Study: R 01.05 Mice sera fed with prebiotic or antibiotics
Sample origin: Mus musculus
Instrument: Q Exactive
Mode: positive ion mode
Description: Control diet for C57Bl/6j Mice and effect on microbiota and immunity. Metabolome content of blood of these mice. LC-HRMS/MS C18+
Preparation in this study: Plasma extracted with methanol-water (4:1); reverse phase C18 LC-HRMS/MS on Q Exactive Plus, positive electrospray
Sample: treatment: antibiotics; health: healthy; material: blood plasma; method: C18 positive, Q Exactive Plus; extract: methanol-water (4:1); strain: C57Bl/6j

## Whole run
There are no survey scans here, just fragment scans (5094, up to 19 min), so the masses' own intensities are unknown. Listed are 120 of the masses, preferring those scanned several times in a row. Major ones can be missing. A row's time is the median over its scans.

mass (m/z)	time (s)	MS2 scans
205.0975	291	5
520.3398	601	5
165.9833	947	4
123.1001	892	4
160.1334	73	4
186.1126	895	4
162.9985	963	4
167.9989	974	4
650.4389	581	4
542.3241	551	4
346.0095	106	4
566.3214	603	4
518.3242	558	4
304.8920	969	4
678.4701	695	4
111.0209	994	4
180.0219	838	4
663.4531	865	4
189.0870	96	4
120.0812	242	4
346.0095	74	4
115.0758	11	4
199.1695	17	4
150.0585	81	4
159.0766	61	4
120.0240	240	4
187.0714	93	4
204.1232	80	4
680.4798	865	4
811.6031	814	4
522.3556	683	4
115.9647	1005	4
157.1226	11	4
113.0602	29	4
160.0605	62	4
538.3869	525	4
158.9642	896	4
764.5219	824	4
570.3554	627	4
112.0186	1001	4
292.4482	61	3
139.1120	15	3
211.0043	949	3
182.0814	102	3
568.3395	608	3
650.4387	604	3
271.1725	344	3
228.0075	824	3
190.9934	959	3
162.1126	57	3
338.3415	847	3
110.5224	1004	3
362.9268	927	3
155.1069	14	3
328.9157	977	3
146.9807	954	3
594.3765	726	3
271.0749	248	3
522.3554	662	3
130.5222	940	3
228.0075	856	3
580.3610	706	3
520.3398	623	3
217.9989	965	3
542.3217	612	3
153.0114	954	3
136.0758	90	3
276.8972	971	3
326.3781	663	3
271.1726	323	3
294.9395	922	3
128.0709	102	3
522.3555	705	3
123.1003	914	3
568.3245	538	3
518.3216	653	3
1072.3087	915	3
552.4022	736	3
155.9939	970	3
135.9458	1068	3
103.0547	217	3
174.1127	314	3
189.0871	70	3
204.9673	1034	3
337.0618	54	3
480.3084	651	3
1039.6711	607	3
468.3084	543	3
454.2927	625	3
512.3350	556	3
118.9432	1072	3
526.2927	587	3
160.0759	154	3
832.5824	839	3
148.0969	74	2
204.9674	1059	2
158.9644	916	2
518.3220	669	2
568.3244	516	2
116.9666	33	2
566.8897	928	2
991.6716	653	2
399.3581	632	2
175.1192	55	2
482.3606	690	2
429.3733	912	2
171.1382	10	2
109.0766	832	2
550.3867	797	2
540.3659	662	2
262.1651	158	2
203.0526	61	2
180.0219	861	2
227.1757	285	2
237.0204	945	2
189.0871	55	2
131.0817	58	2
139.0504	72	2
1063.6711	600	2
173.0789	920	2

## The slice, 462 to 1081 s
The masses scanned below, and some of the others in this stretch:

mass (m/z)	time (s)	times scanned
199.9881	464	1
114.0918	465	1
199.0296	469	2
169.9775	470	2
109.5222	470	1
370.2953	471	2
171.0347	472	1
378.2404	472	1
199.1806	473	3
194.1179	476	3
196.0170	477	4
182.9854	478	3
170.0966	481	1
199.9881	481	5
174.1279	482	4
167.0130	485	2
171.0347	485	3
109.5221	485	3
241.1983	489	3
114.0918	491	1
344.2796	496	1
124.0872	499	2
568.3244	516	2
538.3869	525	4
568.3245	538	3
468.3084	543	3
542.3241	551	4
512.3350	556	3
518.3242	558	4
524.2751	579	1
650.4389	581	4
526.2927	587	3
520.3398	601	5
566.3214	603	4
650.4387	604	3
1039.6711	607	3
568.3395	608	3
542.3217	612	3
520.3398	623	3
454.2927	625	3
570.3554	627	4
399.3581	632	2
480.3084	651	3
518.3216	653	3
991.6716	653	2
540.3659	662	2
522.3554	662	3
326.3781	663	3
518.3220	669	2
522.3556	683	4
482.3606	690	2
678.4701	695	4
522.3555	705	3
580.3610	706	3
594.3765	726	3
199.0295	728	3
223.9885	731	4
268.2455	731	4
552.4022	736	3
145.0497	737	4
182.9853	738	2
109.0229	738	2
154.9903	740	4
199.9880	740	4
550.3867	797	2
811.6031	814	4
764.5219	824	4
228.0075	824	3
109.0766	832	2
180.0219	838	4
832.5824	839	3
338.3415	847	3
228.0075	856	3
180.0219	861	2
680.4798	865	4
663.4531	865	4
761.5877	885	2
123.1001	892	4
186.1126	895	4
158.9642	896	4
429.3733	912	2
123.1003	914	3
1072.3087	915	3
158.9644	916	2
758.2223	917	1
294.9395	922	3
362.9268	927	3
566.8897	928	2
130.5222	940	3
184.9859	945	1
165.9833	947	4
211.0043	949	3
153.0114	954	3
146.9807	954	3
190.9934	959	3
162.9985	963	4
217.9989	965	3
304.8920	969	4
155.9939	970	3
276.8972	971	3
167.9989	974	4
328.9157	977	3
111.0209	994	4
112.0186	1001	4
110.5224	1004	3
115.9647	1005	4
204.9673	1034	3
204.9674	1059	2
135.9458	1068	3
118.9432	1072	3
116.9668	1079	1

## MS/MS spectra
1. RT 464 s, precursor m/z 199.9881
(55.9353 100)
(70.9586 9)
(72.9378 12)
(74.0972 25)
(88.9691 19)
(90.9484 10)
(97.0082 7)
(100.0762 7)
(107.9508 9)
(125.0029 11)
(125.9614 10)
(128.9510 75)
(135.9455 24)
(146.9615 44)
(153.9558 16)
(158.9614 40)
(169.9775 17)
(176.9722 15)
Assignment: Likely inorganic or metal-containing ion.

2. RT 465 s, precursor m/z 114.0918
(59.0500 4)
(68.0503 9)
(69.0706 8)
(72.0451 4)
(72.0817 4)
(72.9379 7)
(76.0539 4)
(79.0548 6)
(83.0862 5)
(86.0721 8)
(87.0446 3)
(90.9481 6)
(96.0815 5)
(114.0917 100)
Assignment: Ion C6H12NO+, likely [M+H]+ of C6H11NO; structure open.
Structure candidates for C6H11NO [M+H]+, most likely first: Caprolactam, OC1=NCCCCC1 (32%) | not listed (68%)
Assigned peaks: m/z 114.0917 C6H12NO+ precursor | m/z 96.0815 C6H10N+ (H2O lost) | m/z 79.0548 C6H7+ (H2O + NH3 lost) | m/z 72.0817 C4H10N+ (C2H2O lost) | m/z 72.0451 C3H6NO+ (C3H6 lost) | m/z 69.0706 C5H9+ (CH3NO lost) | m/z 68.0503 C4H6N+ (C2H6O lost) | m/z 59.0500 C3H7O+ (C3H5N lost)

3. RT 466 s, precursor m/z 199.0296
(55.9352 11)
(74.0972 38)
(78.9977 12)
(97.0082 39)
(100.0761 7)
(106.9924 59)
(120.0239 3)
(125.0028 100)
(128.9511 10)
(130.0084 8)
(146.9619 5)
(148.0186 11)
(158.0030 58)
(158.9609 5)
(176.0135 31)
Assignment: No annotation.

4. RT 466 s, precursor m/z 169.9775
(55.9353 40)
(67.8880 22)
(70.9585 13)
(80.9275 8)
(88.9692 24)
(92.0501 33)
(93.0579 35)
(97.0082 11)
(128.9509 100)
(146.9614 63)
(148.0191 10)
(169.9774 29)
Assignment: Likely inorganic or metal-containing ion.

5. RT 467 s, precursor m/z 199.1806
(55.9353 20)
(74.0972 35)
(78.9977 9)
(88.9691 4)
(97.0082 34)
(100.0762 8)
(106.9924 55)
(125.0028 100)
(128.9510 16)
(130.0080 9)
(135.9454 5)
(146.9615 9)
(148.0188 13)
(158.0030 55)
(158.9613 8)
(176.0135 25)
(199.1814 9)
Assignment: Tentative composition C11H23N2O+. A better scan would help confirm this. Some main peaks are unassigned, so the spectrum may be mixed.

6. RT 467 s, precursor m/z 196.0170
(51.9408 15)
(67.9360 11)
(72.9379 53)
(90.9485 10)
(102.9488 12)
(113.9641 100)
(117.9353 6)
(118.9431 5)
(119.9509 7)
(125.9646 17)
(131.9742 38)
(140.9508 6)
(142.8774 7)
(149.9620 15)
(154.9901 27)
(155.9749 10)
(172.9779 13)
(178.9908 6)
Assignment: Likely inorganic or metal-containing ion.

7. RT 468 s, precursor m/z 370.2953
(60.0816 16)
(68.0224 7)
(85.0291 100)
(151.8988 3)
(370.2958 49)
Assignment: Ion C21H40NO4+, likely [M]+ of C21H40NO4; structure open. Likely class: Fatty Acyls.
Assigned peaks: m/z 370.2958 C21H40NO4+ precursor | m/z 85.0291 C4H5O2+ | m/z 60.0816 C3H10N+

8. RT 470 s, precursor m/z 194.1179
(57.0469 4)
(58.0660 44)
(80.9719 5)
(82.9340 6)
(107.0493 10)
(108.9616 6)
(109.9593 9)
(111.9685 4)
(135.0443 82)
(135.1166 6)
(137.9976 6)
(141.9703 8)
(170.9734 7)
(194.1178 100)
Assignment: Tentative composition C11H16NO2+. The call may need more than this one scan.
Structure candidates for C11H15NO2 [M+H]+, most likely first: Butyl 4-aminobenzoate, CCCCOC(=O)c1ccc(N)cc1 (19%) | not listed (81%)
Assigned peaks: m/z 194.1178 C11H16NO2+ precursor | m/z 135.1166 C10H15+ (CHNO2 lost) | m/z 135.0443 C8H7O2+ (C3H9N lost) | m/z 107.0493 C7H7O+ (C4H9NO lost) | m/z 58.0660 C3H8N+

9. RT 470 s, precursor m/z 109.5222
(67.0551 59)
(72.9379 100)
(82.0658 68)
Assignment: Likely inorganic or metal-containing ion. A better scan would help confirm this.

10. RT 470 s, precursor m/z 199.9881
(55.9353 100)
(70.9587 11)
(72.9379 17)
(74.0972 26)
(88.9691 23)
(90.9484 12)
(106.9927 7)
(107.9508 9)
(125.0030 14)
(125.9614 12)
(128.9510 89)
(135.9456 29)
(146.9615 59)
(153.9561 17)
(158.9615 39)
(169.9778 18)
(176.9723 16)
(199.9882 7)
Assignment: Likely inorganic or metal-containing ion.

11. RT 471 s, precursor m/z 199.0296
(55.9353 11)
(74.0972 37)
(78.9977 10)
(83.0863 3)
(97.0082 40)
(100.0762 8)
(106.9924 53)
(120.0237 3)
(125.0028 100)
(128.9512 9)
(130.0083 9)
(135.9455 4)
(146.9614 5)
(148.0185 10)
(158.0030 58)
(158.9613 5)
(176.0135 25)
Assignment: Unknown.

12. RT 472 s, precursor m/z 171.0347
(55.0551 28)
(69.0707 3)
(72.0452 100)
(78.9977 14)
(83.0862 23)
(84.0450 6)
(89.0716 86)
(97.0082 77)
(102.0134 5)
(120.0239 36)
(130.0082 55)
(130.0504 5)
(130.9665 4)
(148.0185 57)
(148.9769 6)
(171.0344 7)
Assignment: No confident match or formula.

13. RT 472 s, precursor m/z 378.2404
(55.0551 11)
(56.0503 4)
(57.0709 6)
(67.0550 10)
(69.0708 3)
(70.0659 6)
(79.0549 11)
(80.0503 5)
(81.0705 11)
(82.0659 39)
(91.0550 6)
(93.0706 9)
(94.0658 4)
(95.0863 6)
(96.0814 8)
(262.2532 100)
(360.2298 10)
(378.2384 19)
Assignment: The ion is C18H37NO5P+. Some main peaks are unassigned, so the spectrum may be mixed.

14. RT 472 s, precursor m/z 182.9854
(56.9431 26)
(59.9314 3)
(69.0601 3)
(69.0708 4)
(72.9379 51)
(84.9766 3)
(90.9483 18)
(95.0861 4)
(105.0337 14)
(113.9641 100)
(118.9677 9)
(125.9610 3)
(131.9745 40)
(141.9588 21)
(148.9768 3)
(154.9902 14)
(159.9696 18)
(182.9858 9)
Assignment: Likely inorganic or metal-containing ion.

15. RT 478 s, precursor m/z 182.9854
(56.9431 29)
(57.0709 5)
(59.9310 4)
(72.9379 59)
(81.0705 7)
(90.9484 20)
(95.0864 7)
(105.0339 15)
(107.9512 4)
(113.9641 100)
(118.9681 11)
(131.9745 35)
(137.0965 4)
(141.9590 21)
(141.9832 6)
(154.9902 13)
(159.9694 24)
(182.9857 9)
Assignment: Likely inorganic or metal-containing ion.

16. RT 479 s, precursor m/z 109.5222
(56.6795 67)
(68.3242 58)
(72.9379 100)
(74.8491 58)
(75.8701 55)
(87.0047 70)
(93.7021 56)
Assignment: Likely inorganic or metal-containing ion. A better scan would help confirm this.

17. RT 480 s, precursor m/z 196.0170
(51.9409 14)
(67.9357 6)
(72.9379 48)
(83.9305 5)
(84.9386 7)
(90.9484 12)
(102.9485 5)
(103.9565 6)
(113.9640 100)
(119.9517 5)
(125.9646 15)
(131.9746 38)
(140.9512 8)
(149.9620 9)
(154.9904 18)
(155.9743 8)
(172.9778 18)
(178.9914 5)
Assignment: Likely inorganic or metal-containing ion.

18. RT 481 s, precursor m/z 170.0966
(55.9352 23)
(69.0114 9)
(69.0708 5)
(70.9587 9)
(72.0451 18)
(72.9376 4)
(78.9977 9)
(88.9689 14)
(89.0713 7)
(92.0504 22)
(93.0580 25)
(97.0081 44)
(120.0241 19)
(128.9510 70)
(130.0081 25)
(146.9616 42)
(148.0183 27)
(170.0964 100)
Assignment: Tentative composition C12H12N+. Some main peaks are unassigned, so the spectrum may be mixed.

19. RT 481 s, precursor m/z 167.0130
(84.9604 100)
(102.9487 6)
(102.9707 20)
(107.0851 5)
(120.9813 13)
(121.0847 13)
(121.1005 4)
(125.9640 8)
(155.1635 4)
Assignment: Likely inorganic or metal-containing ion.

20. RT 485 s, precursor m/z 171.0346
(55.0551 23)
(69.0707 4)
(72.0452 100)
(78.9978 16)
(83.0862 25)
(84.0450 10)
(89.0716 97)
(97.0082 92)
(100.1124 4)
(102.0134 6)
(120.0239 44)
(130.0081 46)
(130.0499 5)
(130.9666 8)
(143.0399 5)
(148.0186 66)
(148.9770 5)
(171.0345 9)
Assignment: No annotation.

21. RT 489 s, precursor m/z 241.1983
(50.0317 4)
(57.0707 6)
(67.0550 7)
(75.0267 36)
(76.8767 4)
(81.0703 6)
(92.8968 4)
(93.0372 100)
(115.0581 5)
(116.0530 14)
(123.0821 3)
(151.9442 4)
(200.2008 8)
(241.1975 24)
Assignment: No confident match or formula.

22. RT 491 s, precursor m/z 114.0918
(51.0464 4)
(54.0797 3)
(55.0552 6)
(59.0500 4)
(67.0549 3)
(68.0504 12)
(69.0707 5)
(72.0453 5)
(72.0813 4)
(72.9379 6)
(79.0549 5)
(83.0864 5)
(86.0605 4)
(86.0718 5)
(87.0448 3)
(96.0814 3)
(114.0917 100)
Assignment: Ion C6H12NO+, likely [M+H]+ of C6H11NO; structure open.
Structure candidates for C6H11NO [M+H]+, most likely first: Caprolactam, OC1=NCCCCC1 (31%) | 2-hydroxyhexanenitrile, CCCCC(O)C#N (6%) | 1-nitrosohex-2-ene, CCCC=CCN=O (5%) | not listed (58%)
Assigned peaks: m/z 114.0917 C6H12NO+ precursor | m/z 96.0814 C6H10N+ (H2O lost) | m/z 86.0605 C4H8NO+ (C2H4 lost) | m/z 79.0549 C6H7+ (H2O + NH3 lost) | m/z 72.0813 C4H10N+ (C2H2O lost) | m/z 72.0453 C3H6NO+ (C3H6 lost) | m/z 69.0707 C5H9+ (CH3NO lost) | m/z 68.0504 C4H6N+ (C2H6O lost) | m/z 67.0549 C5H7+ (CH5NO lost) | m/z 59.0500 C3H7O+ (C3H5N lost) | m/z 55.0552 C4H7+ (C2H5NO lost)

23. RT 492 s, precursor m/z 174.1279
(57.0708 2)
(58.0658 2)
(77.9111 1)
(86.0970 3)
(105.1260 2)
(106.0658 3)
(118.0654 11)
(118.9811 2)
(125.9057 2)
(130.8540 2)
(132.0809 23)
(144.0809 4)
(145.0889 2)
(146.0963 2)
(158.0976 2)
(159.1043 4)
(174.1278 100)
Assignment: [M+H]+ of C12H15N, probably 2,2,4-Trimethyl-1,2-dihydroquinoline, CC1=CC(C)(C)Nc2ccccc21.
Structure candidates for C12H15N [M+H]+, most likely first: 2,2,4-Trimethyl-1,2-dihydroquinoline, CC1=CC(C)(C)Nc2ccccc21 (80%) | not listed (20%)
Assigned peaks: m/z 174.1278 C12H16N+ precursor | m/z 159.1043 C11H13N+• | m/z 158.0976 C11H12N+ (CH4 lost) | m/z 146.0963 C10H12N+ (C2H4 lost) | m/z 144.0809 C10H10N+ (C2H6 lost) | m/z 132.0809 C9H10N+ (C3H6 lost) | m/z 118.0654 C8H8N+ (C4H8 lost) | m/z 106.0658 C7H8N+ (C5H8 lost) | m/z 86.0970 C5H12N+ (C7H4 lost) | m/z 58.0658 C3H8N+ | m/z 57.0708 C4H9+

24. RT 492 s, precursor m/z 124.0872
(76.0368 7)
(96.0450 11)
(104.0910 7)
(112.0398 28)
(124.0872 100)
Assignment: Tentative composition C6H10N3+.

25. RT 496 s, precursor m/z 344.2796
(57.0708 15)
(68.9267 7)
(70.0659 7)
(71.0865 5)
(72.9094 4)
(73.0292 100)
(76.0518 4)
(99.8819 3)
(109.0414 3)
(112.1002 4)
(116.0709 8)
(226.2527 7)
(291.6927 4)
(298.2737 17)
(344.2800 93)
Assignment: Tentative composition C19H38NO4+.
Assigned peaks: m/z 344.2800 C19H38NO4+ precursor | m/z 116.0709 C5H10NO2+ | m/z 73.0292 C3H5O2+ | m/z 71.0865 C5H11+ | m/z 70.0659 C4H8N+ | m/z 57.0708 C4H9+

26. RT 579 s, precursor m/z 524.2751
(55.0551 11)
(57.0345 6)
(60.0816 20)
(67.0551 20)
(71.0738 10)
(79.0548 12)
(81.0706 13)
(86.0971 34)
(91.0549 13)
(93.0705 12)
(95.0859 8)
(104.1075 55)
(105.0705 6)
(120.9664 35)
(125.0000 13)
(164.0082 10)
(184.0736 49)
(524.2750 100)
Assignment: No confident match or formula.

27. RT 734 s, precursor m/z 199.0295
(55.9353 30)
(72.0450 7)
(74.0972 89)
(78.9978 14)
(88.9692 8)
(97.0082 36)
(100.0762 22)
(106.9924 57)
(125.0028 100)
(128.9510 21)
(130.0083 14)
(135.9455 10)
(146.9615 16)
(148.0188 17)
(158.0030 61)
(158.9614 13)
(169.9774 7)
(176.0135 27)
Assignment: Unassigned.

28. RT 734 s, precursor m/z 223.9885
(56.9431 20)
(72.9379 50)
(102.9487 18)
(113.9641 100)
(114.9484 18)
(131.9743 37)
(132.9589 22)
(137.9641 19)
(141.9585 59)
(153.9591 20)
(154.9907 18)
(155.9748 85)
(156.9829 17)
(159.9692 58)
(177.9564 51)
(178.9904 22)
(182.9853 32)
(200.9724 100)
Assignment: Likely inorganic or metal-containing ion.

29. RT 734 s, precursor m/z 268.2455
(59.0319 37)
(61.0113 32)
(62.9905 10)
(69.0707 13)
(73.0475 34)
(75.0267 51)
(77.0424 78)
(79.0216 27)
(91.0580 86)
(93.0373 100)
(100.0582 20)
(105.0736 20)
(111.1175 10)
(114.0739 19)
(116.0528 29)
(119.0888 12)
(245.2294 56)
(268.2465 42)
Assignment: Unassigned.

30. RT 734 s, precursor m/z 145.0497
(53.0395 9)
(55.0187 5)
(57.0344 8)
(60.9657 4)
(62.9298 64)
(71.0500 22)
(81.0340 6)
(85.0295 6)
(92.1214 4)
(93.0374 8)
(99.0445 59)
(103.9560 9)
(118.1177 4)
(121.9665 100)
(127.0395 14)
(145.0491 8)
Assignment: The ion is C6H9O4+. Some main peaks are unassigned, so the spectrum may be mixed.

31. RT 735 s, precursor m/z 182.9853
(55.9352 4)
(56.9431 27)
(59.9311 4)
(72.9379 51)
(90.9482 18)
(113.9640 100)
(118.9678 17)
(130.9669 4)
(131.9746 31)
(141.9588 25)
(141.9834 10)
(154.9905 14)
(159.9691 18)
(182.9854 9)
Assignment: Likely inorganic or metal-containing ion.

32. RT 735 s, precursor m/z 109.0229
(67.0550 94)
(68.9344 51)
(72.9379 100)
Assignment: Likely inorganic or metal-containing ion. A better scan would help confirm this.

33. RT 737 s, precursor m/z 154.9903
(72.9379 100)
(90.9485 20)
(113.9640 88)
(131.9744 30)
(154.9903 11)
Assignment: Likely inorganic or metal-containing ion.

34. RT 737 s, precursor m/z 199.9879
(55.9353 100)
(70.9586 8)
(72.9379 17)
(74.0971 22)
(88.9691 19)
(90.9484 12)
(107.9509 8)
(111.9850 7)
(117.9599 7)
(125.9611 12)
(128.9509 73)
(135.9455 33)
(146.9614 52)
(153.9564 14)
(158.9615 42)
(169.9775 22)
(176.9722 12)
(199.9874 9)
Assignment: Likely inorganic or metal-containing ion.

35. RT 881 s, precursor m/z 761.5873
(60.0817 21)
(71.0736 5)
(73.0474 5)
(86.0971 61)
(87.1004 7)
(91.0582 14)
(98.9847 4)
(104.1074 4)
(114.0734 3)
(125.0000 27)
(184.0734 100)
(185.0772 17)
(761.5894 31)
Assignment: The ion is C42H83NO8P+. Likely class: Glycerophospholipids. The selected precursor is its M+1 isotope peak.

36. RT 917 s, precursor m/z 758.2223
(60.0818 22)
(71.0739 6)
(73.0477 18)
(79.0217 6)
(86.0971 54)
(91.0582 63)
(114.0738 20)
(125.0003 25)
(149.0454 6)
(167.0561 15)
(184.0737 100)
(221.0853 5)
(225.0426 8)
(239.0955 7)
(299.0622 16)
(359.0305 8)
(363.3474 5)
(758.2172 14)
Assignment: Likely siloxane background ion. A better scan would help confirm this.

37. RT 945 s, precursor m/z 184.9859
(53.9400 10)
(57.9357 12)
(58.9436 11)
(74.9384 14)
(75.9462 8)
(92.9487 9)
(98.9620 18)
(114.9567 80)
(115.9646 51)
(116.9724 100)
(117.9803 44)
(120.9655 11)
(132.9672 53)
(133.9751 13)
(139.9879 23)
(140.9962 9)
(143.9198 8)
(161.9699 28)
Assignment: Likely inorganic or metal-containing ion.

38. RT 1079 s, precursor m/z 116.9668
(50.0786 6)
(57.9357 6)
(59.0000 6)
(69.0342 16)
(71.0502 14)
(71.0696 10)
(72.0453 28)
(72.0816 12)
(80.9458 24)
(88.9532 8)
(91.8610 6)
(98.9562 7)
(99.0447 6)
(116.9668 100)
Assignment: Precursor loses H2O to 98.9562, 2 H2O to 80.9458.

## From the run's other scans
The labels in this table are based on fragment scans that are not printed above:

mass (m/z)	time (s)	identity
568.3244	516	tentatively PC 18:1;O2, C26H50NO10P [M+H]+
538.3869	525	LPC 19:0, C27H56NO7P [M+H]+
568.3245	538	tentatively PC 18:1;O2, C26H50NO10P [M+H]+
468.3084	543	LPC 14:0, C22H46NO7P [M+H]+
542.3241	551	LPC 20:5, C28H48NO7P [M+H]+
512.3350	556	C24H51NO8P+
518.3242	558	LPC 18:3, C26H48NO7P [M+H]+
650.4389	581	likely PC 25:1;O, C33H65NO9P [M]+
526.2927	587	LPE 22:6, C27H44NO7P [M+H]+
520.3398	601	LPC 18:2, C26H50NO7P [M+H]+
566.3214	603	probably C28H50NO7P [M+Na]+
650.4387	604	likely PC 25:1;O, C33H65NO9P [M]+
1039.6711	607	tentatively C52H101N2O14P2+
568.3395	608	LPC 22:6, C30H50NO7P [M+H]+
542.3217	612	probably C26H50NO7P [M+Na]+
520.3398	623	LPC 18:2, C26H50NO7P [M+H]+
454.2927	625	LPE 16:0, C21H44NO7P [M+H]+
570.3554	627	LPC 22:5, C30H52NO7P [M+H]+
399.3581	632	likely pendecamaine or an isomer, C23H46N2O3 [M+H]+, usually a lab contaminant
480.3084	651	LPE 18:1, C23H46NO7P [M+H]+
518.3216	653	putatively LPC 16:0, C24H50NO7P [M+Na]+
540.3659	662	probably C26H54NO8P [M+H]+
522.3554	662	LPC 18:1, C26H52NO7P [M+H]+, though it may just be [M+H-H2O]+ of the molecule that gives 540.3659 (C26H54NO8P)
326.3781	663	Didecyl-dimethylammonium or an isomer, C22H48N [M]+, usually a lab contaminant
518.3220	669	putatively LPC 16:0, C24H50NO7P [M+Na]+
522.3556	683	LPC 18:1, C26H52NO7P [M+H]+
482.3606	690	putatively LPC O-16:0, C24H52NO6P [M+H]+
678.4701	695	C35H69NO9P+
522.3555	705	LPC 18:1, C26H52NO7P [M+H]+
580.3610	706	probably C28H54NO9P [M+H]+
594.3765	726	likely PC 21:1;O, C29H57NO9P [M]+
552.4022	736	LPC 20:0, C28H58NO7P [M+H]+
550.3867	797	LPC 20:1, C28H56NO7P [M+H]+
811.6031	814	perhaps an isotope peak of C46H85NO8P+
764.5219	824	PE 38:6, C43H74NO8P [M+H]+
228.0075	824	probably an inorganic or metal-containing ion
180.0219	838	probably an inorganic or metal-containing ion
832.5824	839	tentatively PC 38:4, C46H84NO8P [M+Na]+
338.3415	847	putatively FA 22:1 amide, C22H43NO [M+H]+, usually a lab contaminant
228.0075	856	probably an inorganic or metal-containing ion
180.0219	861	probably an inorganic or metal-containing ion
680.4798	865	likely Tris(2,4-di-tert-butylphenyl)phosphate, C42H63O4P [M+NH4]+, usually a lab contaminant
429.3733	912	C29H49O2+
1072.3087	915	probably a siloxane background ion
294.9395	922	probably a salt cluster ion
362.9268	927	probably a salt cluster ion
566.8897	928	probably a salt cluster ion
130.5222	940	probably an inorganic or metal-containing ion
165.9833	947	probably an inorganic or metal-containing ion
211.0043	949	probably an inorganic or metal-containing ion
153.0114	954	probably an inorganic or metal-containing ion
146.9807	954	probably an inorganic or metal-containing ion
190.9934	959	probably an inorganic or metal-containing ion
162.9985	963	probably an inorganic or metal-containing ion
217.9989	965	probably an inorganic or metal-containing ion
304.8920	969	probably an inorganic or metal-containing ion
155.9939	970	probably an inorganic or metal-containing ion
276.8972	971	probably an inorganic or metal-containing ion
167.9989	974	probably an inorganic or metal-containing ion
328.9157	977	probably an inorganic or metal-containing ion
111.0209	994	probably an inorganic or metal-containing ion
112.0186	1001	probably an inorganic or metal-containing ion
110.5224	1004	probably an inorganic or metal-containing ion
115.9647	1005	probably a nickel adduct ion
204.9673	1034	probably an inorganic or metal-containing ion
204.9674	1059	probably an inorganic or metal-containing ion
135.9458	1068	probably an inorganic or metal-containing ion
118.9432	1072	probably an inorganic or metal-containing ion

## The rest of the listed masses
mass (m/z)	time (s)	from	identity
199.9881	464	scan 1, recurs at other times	probably an inorganic or metal-containing ion (perhaps background, or a peak's tail)
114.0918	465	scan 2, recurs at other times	probably C6H11NO [M+H]+ (perhaps background, or a peak's tail)
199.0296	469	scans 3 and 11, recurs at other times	unknown (perhaps background, or a peak's tail)
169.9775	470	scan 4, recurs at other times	probably an inorganic or metal-containing ion (perhaps background, or a peak's tail)
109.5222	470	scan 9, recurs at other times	probably an inorganic or metal-containing ion (perhaps background, or a peak's tail)
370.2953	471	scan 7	probably C21H40NO4 [M]+
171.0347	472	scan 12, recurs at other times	unknown (perhaps background, or a peak's tail)
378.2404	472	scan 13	probably C18H37NO5P+ (the spectrum may be mixed)
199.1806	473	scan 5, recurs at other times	tentatively C11H23N2O+ (the spectrum may be mixed) (perhaps background, or a peak's tail)
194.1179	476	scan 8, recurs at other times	tentatively C11H16NO2+ (perhaps background, or a peak's tail)
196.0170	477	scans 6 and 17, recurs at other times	probably an inorganic or metal-containing ion (perhaps background, or a peak's tail)
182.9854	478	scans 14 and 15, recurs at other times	probably an inorganic or metal-containing ion (perhaps background, or a peak's tail)
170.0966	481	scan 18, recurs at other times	tentatively C12H12N+ (the spectrum may be mixed) (perhaps background, or a peak's tail)
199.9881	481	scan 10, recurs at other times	probably an inorganic or metal-containing ion (perhaps background, or a peak's tail)
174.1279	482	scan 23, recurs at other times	likely 2,2,4-Trimethyl-1,2-dihydroquinoline, C12H15N [M+H]+, usually a lab contaminant (perhaps background, or a peak's tail)
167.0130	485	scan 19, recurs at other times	probably an inorganic or metal-containing ion (perhaps background, or a peak's tail)
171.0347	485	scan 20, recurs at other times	unknown (perhaps background, or a peak's tail)
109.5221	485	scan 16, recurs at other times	probably an inorganic or metal-containing ion (perhaps background, or a peak's tail)
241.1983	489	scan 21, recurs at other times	unknown (perhaps background, or a peak's tail)
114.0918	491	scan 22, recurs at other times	probably C6H11NO [M+H]+ (perhaps background, or a peak's tail)
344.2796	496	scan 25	tentatively C19H38NO4+
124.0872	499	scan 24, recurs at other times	tentatively C6H10N3+ (perhaps background, or a peak's tail)
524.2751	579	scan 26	unknown
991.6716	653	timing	probably [2M+H]+ of the molecule that gives 518.3216 (putatively LPC 16:0)
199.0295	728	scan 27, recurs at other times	unknown (perhaps background, or a peak's tail)
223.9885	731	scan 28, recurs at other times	probably an inorganic or metal-containing ion (perhaps background, or a peak's tail)
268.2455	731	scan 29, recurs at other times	unknown (perhaps background, or a peak's tail)
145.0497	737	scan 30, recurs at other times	probably C6H9O4+ (the spectrum may be mixed) (perhaps background, or a peak's tail)
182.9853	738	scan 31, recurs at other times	probably an inorganic or metal-containing ion (perhaps background, or a peak's tail)
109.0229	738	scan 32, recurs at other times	probably an inorganic or metal-containing ion (perhaps background, or a peak's tail)
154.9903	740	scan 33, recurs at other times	probably an inorganic or metal-containing ion (perhaps background, or a peak's tail)
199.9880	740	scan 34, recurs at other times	probably an inorganic or metal-containing ion (perhaps background, or a peak's tail)
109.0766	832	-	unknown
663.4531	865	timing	probably [M+H]+ of the molecule that gives 680.4798 (likely Tris(2,4-di-tert-butylphenyl)phosphate), usually a lab contaminant
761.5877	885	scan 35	perhaps an isotope peak of C42H83NO8P+
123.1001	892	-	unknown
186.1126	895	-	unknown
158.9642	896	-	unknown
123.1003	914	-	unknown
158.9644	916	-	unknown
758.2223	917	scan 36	probably a siloxane background ion
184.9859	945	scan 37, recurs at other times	probably an inorganic or metal-containing ion (perhaps background, or a peak's tail)
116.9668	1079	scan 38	unknown

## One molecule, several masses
- At 653 s, 2 masses probably come from one molecule, putatively LPC 16:0 (C24H50NO7P): 518.3216 [M+Na]+ and 991.6716 [2M+H]+.
- At 865 s, 2 masses probably come from one molecule, likely Tris(2,4-di-tert-butylphenyl)phosphate (C42H63O4P), usually a lab contaminant: 680.4798 [M+NH4]+ and 663.4531 [M+H]+.